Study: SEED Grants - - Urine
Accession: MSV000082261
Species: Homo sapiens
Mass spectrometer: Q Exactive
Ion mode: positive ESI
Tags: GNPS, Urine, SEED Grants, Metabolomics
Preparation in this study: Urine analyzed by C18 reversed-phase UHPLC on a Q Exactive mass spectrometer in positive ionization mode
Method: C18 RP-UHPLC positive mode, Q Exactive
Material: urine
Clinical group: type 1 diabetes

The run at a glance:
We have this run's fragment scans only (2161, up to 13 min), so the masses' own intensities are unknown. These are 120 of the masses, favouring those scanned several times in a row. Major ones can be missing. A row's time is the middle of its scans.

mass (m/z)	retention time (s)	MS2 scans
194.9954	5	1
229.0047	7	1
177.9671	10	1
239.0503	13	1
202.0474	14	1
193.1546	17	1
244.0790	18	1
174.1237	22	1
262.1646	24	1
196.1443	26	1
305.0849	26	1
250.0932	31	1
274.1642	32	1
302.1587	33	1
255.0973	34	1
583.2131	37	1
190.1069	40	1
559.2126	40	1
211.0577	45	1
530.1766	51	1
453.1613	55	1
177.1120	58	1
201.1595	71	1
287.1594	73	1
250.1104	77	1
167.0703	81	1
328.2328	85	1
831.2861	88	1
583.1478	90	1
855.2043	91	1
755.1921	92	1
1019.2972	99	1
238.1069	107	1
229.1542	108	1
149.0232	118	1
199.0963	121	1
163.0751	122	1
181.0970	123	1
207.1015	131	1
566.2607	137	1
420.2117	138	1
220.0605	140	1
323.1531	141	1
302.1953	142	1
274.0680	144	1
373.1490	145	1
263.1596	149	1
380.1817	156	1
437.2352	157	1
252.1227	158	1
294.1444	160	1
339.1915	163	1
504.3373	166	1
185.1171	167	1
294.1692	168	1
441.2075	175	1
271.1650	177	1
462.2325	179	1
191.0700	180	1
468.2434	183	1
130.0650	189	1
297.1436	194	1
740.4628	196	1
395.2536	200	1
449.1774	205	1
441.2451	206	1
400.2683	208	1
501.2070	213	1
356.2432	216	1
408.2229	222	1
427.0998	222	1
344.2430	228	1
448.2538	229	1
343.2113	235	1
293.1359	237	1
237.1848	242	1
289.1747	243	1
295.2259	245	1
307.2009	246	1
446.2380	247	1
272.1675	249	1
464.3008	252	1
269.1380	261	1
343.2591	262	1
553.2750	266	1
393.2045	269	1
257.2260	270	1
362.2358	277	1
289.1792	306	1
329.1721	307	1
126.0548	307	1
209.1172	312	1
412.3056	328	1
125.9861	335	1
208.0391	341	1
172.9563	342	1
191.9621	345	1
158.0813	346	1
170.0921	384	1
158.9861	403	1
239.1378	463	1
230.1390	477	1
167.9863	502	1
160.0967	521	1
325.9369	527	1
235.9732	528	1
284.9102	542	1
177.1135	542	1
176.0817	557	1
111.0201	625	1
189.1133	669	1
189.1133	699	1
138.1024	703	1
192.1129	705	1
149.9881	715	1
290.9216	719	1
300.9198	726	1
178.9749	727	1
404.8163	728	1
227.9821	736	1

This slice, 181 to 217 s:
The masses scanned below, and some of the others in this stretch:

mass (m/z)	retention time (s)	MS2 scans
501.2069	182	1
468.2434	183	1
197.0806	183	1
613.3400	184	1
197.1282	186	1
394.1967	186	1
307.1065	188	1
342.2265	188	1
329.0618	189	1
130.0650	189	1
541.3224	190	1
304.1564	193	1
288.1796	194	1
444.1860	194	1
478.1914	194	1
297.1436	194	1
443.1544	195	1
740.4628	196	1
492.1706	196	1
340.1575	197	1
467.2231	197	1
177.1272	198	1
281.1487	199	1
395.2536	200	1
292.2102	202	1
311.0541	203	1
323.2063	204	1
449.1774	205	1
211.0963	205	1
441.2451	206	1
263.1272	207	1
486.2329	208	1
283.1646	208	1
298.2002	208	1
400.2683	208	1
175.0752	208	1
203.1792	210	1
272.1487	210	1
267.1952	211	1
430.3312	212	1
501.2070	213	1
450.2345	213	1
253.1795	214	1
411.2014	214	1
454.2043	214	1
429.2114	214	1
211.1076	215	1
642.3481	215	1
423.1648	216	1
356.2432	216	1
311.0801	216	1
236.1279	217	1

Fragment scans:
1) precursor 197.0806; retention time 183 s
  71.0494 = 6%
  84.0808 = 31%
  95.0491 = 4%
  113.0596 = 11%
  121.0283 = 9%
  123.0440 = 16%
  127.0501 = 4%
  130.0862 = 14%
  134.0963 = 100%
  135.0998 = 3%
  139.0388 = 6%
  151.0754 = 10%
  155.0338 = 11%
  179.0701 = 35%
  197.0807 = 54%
Mass differences fit H2O to 179.0701, C3H6 to 155.0338, CH2O2 to 151.0754. Small ions: 155.0338 C7H7O4+, 139.0388 C7H7O3+, 134.0963 C9H12N+, 123.0440 C7H7O2+, 113.0596 C6H9O2+, 71.0494 C4H7O+.

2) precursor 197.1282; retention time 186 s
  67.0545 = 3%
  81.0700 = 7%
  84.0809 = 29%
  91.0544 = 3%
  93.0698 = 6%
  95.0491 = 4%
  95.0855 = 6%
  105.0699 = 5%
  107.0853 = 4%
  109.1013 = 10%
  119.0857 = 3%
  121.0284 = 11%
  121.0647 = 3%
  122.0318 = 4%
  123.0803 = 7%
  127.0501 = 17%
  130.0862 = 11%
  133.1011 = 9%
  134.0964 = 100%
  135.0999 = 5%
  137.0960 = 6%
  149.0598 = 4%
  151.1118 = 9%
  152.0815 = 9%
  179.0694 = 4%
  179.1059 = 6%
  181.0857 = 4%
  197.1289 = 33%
Ion C10H17N2O2+, likely [M+H]+ of C10H16N2O2; structure open. A better scan would help confirm this.
Assigned peaks:
81.0700 = C6H9+
84.0809 = C5H10N+
93.0698 = C7H9+
95.0855 = C7H11+
105.0699 = C8H9+ (C2H8N2O2 lost)
109.1013 = C8H13+ (C2H4N2O2 lost)
123.0803 = C8H11O+ (C2H6N2O lost)
127.0501 = C5H7N2O2+ (C5H10 lost)
130.0862 = C6H12NO2+ (C4H5N lost)
134.0964 = C9H12N+ (CH5NO2 lost)
137.0960 = C9H13O+ (CH4N2O lost)
197.1289 = C10H17N2O2+ (precursor)
Candidates for C10H16N2O2 [M+H]+, with the chance of each:
alpha-Amino-1H-pyrrole-1-hexanoic acid, NC(CCCCn1cccc1)C(=O)O 0.31
Amyclenomycin, NC1C=CC(CCC(N)C(=O)O)C=C1 0.10
not listed 0.59

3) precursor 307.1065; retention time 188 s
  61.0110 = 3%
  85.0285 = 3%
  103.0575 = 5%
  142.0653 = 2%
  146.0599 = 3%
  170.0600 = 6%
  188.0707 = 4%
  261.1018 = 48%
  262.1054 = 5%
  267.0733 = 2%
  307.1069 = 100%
Ion C18H15N2O3+, likely [M+H]+ of C18H14N2O3; structure open.
Assigned peaks:
85.0285 = C4H5O2+
142.0653 = C10H8N+
146.0599 = C9H8NO+
170.0600 = C11H8NO+
188.0707 = C11H10NO2+
261.1018 = C17H13N2O+ (CH2O2 lost)
307.1069 = C18H15N2O3+ (precursor)

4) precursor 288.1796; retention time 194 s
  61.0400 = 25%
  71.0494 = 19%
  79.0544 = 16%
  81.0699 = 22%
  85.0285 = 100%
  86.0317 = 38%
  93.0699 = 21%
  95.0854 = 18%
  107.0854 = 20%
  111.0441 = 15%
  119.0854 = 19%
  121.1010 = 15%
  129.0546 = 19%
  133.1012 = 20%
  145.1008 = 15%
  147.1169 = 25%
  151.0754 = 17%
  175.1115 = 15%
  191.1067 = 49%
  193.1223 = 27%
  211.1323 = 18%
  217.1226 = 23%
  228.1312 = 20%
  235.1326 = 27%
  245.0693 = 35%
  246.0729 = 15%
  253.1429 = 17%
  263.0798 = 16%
Mass differences fit H2O + NH3 to 253.1429. Small ions: 147.1169 C11H15+, 145.1008 C11H13+, 133.1012 C10H13+, 129.0546 C6H9O3+, 121.1010 C9H13+, 119.0854 C9H11+, 111.0441 C6H7O2+, 107.0854 C8H11+, 95.0854 C7H11+, 93.0699 C7H9+, 85.0285 C4H5O2+, 81.0699 C6H9+, 79.0544 C6H7+, 71.0494 C4H7O+.

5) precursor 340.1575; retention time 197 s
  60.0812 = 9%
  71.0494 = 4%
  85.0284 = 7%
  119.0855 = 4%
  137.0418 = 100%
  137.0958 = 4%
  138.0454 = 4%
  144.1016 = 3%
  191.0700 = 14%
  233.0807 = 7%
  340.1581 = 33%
Ion C17H26NO4S+, likely [M]+ of C17H26NO4S; structure open.
Assigned peaks:
60.0812 = C3H10N+
85.0284 = C4H5O2+
137.0418 = C8H9S+
137.0958 = C9H13O+
191.0700 = C11H11O3+
233.0807 = C13H13O4+
340.1581 = C17H26NO4S+ (precursor)
Candidates for C17H26NO4S [M]+, with the chance of each:
CSC(CC(=O)OC(CC(=O)O)C[N+](C)(C)C)c1ccccc1 (in silico) 0.16
not listed 0.84

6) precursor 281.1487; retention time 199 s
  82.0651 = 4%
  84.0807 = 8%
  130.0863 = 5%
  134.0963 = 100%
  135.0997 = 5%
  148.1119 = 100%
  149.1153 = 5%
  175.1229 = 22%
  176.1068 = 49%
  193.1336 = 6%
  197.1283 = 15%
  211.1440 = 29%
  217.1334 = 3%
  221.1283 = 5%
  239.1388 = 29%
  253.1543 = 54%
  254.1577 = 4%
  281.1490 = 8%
Ion C14H21N2O4+, likely [M+H]+ of C14H20N2O4; structure open. Likely class: Carboxylic acids and derivatives.
Assigned peaks:
84.0807 = C5H10N+
130.0863 = C6H12NO2+
134.0963 = C9H12N+
148.1119 = C10H14N+
175.1229 = C11H15N2+
176.1068 = C11H14NO+
193.1336 = C11H17N2O+ (C3H4O3 lost)
197.1283 = C10H17N2O2+ (C4H4O2 lost)
211.1440 = C11H19N2O2+ (C3H2O2 lost)
221.1283 = C12H17N2O2+ (C2H4O2 lost)
239.1388 = C12H19N2O3+ (C2H2O lost)
253.1543 = C13H21N2O3+ (CO lost)
281.1490 = C14H21N2O4+ (precursor)
Candidates for C14H20N2O4 [M+H]+, with the chance of each:
CC(=O)NC(CCCCn1c(C)ccc1C=O)C(=O)O (in silico) 0.14
CC(=O)NC1C=CC(CCC(NC(C)=O)C(=O)O)C=C1 0.09
CC(=O)NC(CCCCn1cccc1C(C)=O)C(=O)O (in silico) 0.04
not listed 0.73

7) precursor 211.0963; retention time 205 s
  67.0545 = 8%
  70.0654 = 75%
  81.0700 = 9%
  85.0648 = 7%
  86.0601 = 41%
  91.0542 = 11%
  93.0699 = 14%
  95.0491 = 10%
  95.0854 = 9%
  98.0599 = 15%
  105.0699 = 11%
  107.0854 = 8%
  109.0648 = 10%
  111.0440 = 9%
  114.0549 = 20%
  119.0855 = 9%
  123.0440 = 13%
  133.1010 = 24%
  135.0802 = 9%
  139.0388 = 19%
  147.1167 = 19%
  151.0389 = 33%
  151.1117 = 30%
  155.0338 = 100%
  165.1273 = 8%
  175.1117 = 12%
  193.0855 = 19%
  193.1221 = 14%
Mass differences fit H2O to 193.0855, C4H8 to 155.0338. Small ions: 155.0338 C7H7O4+, 151.1117 C10H15O+, 139.0388 C7H7O3+, 135.0802 C9H11O+, 133.1010 C10H13+, 123.0440 C7H7O2+, 119.0855 C9H11+, 111.0440 C6H7O2+, 109.0648 C7H9O+, 107.0854 C8H11+, 105.0699 C8H9+, 95.0854 C7H11+, 95.0491 C6H7O+, 93.0699 C7H9+, 91.0542 C7H7+, 86.0601 C4H8NO+, 85.0648 C5H9O+, 81.0700 C6H9+, 70.0654 C4H8N+, 67.0545 C5H7+. Possible markers: 70.0654 (proline immonium).

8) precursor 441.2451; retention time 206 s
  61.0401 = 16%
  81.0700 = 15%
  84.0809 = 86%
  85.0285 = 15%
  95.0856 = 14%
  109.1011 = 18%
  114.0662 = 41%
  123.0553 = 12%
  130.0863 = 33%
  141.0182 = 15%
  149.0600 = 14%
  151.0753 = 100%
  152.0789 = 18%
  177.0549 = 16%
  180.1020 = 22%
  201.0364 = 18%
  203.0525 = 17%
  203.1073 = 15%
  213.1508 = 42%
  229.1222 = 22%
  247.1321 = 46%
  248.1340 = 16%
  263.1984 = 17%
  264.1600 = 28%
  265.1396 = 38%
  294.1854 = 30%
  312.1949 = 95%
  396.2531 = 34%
Candidate ion formulas, none certain: C19H33N6O6+ 0.20. Small ions: 141.0182 C6H5O4+, 130.0863 C6H12NO2+, 123.0553 C6H7N2O+, 114.0662 C4H8N3O+, 109.1011 C8H13+, 95.0856 C7H11+, 85.0285 C4H5O2+, 84.0809 C5H10N+, 81.0700 C6H9+. Possible markers: 84.0809 (lysine or pipecolate immonium).

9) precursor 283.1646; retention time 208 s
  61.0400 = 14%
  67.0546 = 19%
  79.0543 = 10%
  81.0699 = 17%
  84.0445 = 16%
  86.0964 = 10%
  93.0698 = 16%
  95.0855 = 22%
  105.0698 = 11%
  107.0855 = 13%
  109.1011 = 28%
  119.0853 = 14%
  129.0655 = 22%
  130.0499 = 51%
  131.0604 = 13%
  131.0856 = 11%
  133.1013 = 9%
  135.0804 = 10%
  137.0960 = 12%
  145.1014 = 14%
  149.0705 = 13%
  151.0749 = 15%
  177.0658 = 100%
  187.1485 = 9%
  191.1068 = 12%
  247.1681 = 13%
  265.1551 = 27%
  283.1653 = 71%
Ion C14H23N2O4+, likely [M+H]+ of C14H22N2O4; structure open.
Assigned peaks:
67.0546 = C5H7+
79.0543 = C6H7+
81.0699 = C6H9+
84.0445 = C4H6NO+
86.0964 = C5H12N+
93.0698 = C7H9+
95.0855 = C7H11+
105.0698 = C8H9+
107.0855 = C8H11+
109.1011 = C8H13+
119.0853 = C9H11+
129.0655 = C5H9N2O2+
130.0499 = C5H8NO3+
131.0604 = C8H7N2+
131.0856 = C10H11+
133.1013 = C10H13+
135.0804 = C9H11O+
137.0960 = C9H13O+
145.1014 = C11H13+
149.0705 = C8H9N2O+
151.0749 = C9H11O2+
191.1068 = C12H15O2+ (C2H8N2O2 lost)
265.1551 = C14H21N2O3+ (H2O lost)
283.1653 = C14H23N2O4+ (precursor)

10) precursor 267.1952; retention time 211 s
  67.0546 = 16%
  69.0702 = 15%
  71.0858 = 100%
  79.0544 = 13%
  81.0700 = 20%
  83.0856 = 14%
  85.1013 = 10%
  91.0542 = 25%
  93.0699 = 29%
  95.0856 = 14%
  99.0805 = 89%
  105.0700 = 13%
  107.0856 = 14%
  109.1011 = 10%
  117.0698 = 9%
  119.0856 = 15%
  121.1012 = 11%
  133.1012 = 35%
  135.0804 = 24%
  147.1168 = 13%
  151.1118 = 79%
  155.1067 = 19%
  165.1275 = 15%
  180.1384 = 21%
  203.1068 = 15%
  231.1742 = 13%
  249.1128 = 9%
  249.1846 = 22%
A weak lead: FA 16:3;O, C16H26O3, [M+H]+.
Assigned peaks:
67.0546 = C5H7+
69.0702 = C5H9+
71.0858 = C5H11+
79.0544 = C6H7+
81.0700 = C6H9+
83.0856 = C6H11+
85.1013 = C6H13+
91.0542 = C7H7+
93.0699 = C7H9+
95.0856 = C7H11+
99.0805 = C6H11O+
105.0700 = C8H9+
107.0856 = C8H11+
109.1011 = C8H13+
117.0698 = C9H9+
119.0856 = C9H11+
121.1012 = C9H13+
133.1012 = C10H13+
135.0804 = C9H11O+
147.1168 = C11H15+
151.1118 = C10H15O+
155.1067 = C9H15O2+
165.1275 = C11H17O+
231.1742 = C16H23O+ (2 H2O lost)
249.1846 = C16H25O2+ (H2O lost)

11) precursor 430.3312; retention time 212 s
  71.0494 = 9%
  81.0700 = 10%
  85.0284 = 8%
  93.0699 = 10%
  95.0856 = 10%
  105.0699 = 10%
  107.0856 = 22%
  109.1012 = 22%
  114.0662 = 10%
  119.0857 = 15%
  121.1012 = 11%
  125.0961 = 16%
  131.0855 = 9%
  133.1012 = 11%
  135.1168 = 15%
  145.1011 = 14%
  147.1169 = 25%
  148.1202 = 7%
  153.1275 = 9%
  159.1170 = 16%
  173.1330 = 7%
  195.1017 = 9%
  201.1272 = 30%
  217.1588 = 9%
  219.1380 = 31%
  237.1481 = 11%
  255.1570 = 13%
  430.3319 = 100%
Best ion formula, uncertain: C27H44NO3+.
Assigned peaks:
71.0494 = C4H7O+
81.0700 = C6H9+
85.0284 = C4H5O2+
93.0699 = C7H9+
95.0856 = C7H11+
105.0699 = C8H9+
107.0856 = C8H11+
109.1012 = C8H13+
119.0857 = C9H11+
121.1012 = C9H13+
125.0961 = C8H13O+
131.0855 = C10H11+
133.1012 = C10H13+
135.1168 = C10H15+
145.1011 = C11H13+
147.1169 = C11H15+
153.1275 = C10H17O+
159.1170 = C12H15+
173.1330 = C13H17+
195.1017 = C11H15O3+
201.1272 = C14H17O+
217.1588 = C15H21O+
219.1380 = C14H19O2+
237.1481 = C14H21O3+
430.3319 = C27H44NO3+ (precursor)

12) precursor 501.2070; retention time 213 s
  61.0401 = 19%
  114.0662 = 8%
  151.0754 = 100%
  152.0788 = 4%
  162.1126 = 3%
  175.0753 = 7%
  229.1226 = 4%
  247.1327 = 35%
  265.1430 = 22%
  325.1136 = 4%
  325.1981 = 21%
Candidate ion formulas, none certain: C22H33N2O11+ 0.48. Small ions: 114.0662 C4H8N3O+.

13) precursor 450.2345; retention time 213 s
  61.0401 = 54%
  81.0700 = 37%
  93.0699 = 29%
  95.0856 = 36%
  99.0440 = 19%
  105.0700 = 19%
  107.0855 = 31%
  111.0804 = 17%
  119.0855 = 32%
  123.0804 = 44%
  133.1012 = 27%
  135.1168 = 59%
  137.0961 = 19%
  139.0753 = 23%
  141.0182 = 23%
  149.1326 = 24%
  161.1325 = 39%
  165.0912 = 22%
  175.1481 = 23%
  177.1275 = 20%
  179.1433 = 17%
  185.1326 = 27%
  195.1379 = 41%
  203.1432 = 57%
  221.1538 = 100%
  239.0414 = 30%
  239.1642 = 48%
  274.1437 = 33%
Best ion formula, uncertain: C20H36NO10+.
Assigned peaks:
81.0700 = C6H9+
93.0699 = C7H9+
95.0856 = C7H11+
99.0440 = C5H7O2+
105.0700 = C8H9+
107.0855 = C8H11+
111.0804 = C7H11O+
119.0855 = C9H11+
123.0804 = C8H11O+
133.1012 = C10H13+
135.1168 = C10H15+
137.0961 = C9H13O+
139.0753 = C8H11O2+
141.0182 = C6H5O4+
149.1326 = C11H17+
161.1325 = C12H17+
165.0912 = C10H13O2+
175.1481 = C13H19+
177.1275 = C12H17O+
179.1433 = C12H19O+
185.1326 = C14H17+
195.1379 = C12H19O2+
203.1432 = C14H19O+
221.1538 = C14H21O2+
239.0414 = C10H9NO6+•
239.1642 = C14H23O3+

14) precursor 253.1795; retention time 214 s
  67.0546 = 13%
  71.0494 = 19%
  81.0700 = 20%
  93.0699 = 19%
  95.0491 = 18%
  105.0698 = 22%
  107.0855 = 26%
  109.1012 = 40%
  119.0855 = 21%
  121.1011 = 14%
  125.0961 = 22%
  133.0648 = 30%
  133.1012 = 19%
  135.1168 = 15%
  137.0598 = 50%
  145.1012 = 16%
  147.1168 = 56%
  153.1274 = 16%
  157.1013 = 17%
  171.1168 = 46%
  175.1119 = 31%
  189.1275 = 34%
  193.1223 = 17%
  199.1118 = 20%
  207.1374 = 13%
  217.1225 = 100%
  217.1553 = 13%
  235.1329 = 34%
Ion C15H25O3+, likely [M+H]+ of C15H24O3; structure open.
Assigned peaks:
67.0546 = C5H7+
71.0494 = C4H7O+
81.0700 = C6H9+
93.0699 = C7H9+
95.0491 = C6H7O+
105.0698 = C8H9+
107.0855 = C8H11+
109.1012 = C8H13+
119.0855 = C9H11+
121.1011 = C9H13+
125.0961 = C8H13O+
133.0648 = C9H9O+
133.1012 = C10H13+
135.1168 = C10H15+
137.0598 = C8H9O2+
147.1168 = C11H15+
153.1274 = C10H17O+
157.1013 = C12H13+
171.1168 = C13H15+
175.1119 = C12H15O+
189.1275 = C13H17O+
193.1223 = C12H17O2+ (C3H8O lost)
207.1374 = C13H19O2+ (C2H6O lost)

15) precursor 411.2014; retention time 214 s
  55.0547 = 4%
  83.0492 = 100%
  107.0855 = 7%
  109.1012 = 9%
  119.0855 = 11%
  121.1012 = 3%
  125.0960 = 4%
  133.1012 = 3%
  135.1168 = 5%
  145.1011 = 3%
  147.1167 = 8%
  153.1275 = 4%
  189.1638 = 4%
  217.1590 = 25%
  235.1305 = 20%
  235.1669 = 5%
Best ion formula, uncertain: C21H31O8+.
Assigned peaks:
83.0492 = C5H7O+
107.0855 = C8H11+
109.1012 = C8H13+
119.0855 = C9H11+
125.0960 = C8H13O+
135.1168 = C10H15+
147.1167 = C11H15+
189.1638 = C14H21+
217.1590 = C15H21O+

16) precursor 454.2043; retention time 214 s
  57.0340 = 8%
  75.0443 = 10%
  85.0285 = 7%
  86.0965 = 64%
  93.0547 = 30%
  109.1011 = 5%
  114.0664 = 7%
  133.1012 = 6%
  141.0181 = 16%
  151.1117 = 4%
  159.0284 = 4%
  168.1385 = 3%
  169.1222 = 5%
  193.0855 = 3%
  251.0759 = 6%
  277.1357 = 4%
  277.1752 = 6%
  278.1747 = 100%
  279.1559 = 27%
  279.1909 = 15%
Ion C22H32NO9+, likely [M+H]+ of C22H31NO9; structure open. Likely class: Organooxygen compounds.
Assigned peaks:
57.0340 = C3H5O+
75.0443 = C3H7O2+
85.0285 = C4H5O2+
86.0965 = C5H12N+
93.0547 = C3H9O3+
109.1011 = C8H13+
133.1012 = C10H13+
141.0181 = C6H5O4+
151.1117 = C10H15O+
169.1222 = C10H17O2+
251.0759 = C9H15O8+
278.1747 = C16H24NO3+
Candidates for C22H31NO9 [M+H]+, with the chance of each:
O=C(O)C1OC(Oc2cc(CCCCC(=O)N3CCCCC3)ccc2O)C(O)C(O)C1O (in silico) 0.09
O=C(O)C1OC(Oc2ccc(CCCCC(=O)N3CCCCC3)cc2O)C(O)C(O)C1O (in silico) 0.07
not listed 0.84

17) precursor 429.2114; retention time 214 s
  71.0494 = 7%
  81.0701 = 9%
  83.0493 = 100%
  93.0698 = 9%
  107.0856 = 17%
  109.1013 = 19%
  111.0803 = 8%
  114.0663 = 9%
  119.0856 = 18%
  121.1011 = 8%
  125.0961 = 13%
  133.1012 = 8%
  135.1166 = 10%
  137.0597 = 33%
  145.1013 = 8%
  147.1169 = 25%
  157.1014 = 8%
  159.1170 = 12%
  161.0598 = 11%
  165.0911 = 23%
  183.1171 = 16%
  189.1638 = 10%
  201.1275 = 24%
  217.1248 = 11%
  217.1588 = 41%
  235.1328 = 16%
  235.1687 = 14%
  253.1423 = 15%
Ion C21H33O9+, likely [M+H]+ of C21H32O9; structure open.
Assigned peaks:
71.0494 = C4H7O+
81.0701 = C6H9+
83.0493 = C5H7O+
93.0698 = C7H9+
107.0856 = C8H11+
109.1013 = C8H13+
111.0803 = C7H11O+
119.0856 = C9H11+
121.1011 = C9H13+
125.0961 = C8H13O+
133.1012 = C10H13+
135.1166 = C10H15+
137.0597 = C8H9O2+
145.1013 = C11H13+
147.1169 = C11H15+
157.1014 = C12H13+
159.1170 = C12H15+
161.0598 = C10H9O2+
165.0911 = C10H13O2+
183.1171 = C14H15+
189.1638 = C14H21+
201.1275 = C14H17O+
217.1588 = C15H21O+
235.1328 = C14H19O3+
235.1687 = C15H23O2+

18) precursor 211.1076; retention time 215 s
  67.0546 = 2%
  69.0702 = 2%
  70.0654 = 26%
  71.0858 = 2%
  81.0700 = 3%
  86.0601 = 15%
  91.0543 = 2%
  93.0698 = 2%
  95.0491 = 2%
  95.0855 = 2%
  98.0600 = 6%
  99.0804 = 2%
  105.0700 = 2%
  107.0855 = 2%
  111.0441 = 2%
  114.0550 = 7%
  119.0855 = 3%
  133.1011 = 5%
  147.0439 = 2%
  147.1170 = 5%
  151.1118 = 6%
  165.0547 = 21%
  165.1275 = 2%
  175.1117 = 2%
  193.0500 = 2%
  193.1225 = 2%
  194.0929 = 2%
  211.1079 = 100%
Ion C10H15N2O3+, likely [M+H]+ of C10H14N2O3; structure open. Likely class: Carboxylic acids and derivatives.
Assigned peaks:
67.0546 = C5H7+
69.0702 = C5H9+
70.0654 = C4H8N+
71.0858 = C5H11+
81.0700 = C6H9+
86.0601 = C4H8NO+
91.0543 = C7H7+
93.0698 = C7H9+
95.0491 = C6H7O+
95.0855 = C7H11+
98.0600 = C5H8NO+
99.0804 = C6H11O+
105.0700 = C8H9+
107.0855 = C8H11+
111.0441 = C6H7O2+
114.0550 = C5H8NO2+ (C5H7NO lost)
119.0855 = C9H11+ (CH4N2O3 lost)
147.0439 = C9H7O2+
165.0547 = C9H9O3+ (CH6N2 lost)
211.1079 = C10H15N2O3+ (precursor)
Candidates for C10H14N2O3 [M+H]+, with the chance of each:
Cyclic-Pro-hyp, O=C1C2CC(O)CN2C(=O)C2CCCN12 0.38
not listed 0.62

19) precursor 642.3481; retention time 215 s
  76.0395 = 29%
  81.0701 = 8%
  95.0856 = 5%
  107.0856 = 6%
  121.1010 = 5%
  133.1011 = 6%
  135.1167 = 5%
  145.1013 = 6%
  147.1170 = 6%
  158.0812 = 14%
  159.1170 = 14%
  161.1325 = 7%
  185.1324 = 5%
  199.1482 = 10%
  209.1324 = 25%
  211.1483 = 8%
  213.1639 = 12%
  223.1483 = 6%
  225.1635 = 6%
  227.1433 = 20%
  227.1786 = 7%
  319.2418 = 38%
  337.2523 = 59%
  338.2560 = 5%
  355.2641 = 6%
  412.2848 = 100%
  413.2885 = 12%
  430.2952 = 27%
[M+H]+ of C32H51NO12; a weak lead is CC(CCC(=O)NCC(=O)O)C1CCC2C3C(O)CC4CC(OC5OC(C(=O)O)C(O)C(O)C5O)CCC4(C)C3CC(O)C12C or something close to it. Likely class: Steroids and steroid derivatives.
Assigned peaks:
76.0395 = C2H6NO2+
81.0701 = C6H9+
95.0856 = C7H11+
107.0856 = C8H11+
121.1010 = C9H13+
133.1011 = C10H13+
135.1167 = C10H15+
145.1013 = C11H13+
147.1170 = C11H15+
158.0812 = C7H12NO3+
159.1170 = C12H15+
161.1325 = C12H17+
185.1324 = C14H17+
199.1482 = C15H19+
209.1324 = C16H17+
211.1483 = C16H19+
213.1639 = C16H21+
223.1483 = C17H19+
225.1635 = C17H21+
227.1433 = C16H19O+
227.1786 = C17H23+
319.2418 = C24H31+
337.2523 = C24H33O+
355.2641 = C24H35O2+
412.2848 = C26H38NO3+
430.2952 = C26H40NO4+
Candidates for C32H51NO12 [M+H]+, with the chance of each:
CC(CCC(=O)NCC(=O)O)C1CCC2C3C(O)CC4CC(OC5OC(C(=O)O)C(O)C(O)C5O)CCC4(C)C3CC(O)C12C 0.19
CC(CCC(=O)NCC(=O)O)C1CCC2C3CCC4CC(OC5OC(C(=O)O)C(O)C(O)C5O)CC(O)C4(C)C3CC(O)C12C 0.04
CC(CCC(=O)NCC(=O)O)C1CCC2C3C(O)CC4CC(O)CCC4(C)C3CC(OC3OC(C(=O)O)C(O)C(O)C3O)C12C (in silico) 0.03
not listed 0.74

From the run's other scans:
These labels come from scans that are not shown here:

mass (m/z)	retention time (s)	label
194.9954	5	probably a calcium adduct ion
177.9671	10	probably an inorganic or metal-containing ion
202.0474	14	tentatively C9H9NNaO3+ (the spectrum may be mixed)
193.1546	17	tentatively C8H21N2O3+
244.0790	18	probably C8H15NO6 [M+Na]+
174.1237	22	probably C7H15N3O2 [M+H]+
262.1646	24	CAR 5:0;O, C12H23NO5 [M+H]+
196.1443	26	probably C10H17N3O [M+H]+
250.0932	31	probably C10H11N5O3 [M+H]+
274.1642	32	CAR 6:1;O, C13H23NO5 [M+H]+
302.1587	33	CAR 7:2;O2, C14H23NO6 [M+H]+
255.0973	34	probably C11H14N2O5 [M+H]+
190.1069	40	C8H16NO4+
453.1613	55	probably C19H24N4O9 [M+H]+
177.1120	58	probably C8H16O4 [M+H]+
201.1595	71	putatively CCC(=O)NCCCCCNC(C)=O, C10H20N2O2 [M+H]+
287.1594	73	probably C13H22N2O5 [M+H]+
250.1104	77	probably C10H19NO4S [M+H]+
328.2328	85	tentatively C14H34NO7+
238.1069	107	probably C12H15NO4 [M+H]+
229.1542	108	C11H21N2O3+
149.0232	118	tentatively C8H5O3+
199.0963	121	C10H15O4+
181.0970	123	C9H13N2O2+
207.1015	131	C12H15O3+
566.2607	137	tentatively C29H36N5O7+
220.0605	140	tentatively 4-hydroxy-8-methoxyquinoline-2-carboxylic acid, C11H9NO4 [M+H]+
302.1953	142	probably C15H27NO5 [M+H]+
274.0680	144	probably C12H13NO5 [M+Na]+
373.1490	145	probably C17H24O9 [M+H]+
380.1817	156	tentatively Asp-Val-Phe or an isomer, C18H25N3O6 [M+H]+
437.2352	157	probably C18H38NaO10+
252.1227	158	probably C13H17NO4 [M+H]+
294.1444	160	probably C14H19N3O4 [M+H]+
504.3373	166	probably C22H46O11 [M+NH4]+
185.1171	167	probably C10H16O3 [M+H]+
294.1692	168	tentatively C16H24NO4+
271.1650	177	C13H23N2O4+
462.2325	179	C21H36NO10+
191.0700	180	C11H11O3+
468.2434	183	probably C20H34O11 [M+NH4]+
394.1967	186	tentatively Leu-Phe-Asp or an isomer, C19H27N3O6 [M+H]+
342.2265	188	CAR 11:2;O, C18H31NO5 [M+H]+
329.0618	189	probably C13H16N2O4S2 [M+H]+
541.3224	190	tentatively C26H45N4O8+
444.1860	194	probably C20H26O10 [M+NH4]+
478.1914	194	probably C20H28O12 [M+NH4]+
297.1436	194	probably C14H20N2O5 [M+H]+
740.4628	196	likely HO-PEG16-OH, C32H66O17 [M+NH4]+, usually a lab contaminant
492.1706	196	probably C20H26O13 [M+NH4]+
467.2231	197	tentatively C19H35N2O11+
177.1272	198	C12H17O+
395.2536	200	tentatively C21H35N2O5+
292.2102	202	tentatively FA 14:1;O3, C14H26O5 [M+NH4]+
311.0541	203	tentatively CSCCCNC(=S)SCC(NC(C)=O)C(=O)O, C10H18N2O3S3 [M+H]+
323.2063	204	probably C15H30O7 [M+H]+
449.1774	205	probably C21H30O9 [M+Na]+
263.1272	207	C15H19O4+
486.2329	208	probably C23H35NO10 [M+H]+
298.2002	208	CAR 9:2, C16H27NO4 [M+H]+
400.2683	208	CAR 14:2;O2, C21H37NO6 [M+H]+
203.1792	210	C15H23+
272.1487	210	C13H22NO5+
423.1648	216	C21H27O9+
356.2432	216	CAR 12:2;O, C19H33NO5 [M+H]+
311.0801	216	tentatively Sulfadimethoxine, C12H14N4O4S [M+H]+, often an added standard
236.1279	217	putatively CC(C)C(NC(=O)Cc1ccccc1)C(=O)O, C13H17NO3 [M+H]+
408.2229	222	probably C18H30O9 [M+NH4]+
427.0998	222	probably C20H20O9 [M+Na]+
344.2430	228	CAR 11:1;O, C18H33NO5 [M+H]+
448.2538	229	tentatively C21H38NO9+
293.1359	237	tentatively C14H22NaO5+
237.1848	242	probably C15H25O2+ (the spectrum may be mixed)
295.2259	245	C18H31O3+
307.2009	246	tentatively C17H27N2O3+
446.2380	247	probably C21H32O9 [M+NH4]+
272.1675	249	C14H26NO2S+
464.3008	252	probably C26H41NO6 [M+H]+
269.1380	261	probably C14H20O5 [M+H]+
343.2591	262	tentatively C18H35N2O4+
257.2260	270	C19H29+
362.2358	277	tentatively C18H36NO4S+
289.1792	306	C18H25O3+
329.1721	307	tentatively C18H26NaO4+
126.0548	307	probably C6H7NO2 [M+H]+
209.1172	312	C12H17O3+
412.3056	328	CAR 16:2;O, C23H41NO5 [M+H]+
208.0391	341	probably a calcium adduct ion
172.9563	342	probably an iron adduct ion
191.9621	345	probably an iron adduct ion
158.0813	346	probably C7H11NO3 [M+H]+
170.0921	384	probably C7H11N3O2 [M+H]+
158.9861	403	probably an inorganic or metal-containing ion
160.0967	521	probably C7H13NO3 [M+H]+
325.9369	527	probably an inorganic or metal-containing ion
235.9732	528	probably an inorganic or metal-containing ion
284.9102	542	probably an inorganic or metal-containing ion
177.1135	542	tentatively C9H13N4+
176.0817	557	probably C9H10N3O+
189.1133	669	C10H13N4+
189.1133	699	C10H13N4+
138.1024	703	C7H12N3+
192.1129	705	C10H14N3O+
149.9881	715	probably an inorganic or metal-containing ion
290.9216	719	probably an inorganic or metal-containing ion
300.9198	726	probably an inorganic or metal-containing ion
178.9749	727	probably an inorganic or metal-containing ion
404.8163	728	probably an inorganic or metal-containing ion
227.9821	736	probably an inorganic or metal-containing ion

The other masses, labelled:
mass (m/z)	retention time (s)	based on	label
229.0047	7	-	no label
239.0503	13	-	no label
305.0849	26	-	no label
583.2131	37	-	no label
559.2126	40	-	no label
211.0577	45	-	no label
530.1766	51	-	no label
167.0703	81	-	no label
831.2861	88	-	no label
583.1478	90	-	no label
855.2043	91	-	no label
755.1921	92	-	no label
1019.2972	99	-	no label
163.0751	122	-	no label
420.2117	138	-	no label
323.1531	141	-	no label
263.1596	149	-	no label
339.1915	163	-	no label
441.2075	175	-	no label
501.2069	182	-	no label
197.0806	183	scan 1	no label
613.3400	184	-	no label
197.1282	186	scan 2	probably C10H16N2O2 [M+H]+
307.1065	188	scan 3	probably C18H14N2O3 [M+H]+
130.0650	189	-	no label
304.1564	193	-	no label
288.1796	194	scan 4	no label
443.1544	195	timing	probably [M+H-H2O]+ of the molecule that gives 478.1914 (C20H28O12)
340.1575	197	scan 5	probably C17H26NO4S [M]+
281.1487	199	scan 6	probably C14H20N2O4 [M+H]+
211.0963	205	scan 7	no label
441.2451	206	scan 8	no label
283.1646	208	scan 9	probably C14H22N2O4 [M+H]+
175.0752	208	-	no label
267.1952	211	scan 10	tentatively FA 16:3;O, C16H26O3 [M+H]+
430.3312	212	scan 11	tentatively C27H44NO3+
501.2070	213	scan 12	no label
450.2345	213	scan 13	tentatively C20H36NO10+
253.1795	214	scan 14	probably C15H24O3 [M+H]+
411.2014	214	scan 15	tentatively C21H31O8+
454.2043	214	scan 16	probably C22H31NO9 [M+H]+
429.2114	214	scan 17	probably C21H32O9 [M+H]+
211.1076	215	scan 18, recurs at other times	probably C10H14N2O3 [M+H]+ (perhaps background, or a peak's tail)
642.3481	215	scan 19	tentatively CC(CCC(=O)NCC(=O)O)C1CCC2C3C(O)CC4CC(OC5OC(C(=O)O)C(O)C(O)C5O)CCC4(C)C3CC(O)C12C or an isomer, C32H51NO12 [M+H]+
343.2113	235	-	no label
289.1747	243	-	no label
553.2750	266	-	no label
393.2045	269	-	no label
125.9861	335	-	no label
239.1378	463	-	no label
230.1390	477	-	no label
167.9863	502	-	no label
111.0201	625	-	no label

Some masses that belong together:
- At 194 s, 2 masses probably come from one molecule, C20H28O12: 478.1914 [M+NH4]+ and 443.1544 [M+H-H2O]+.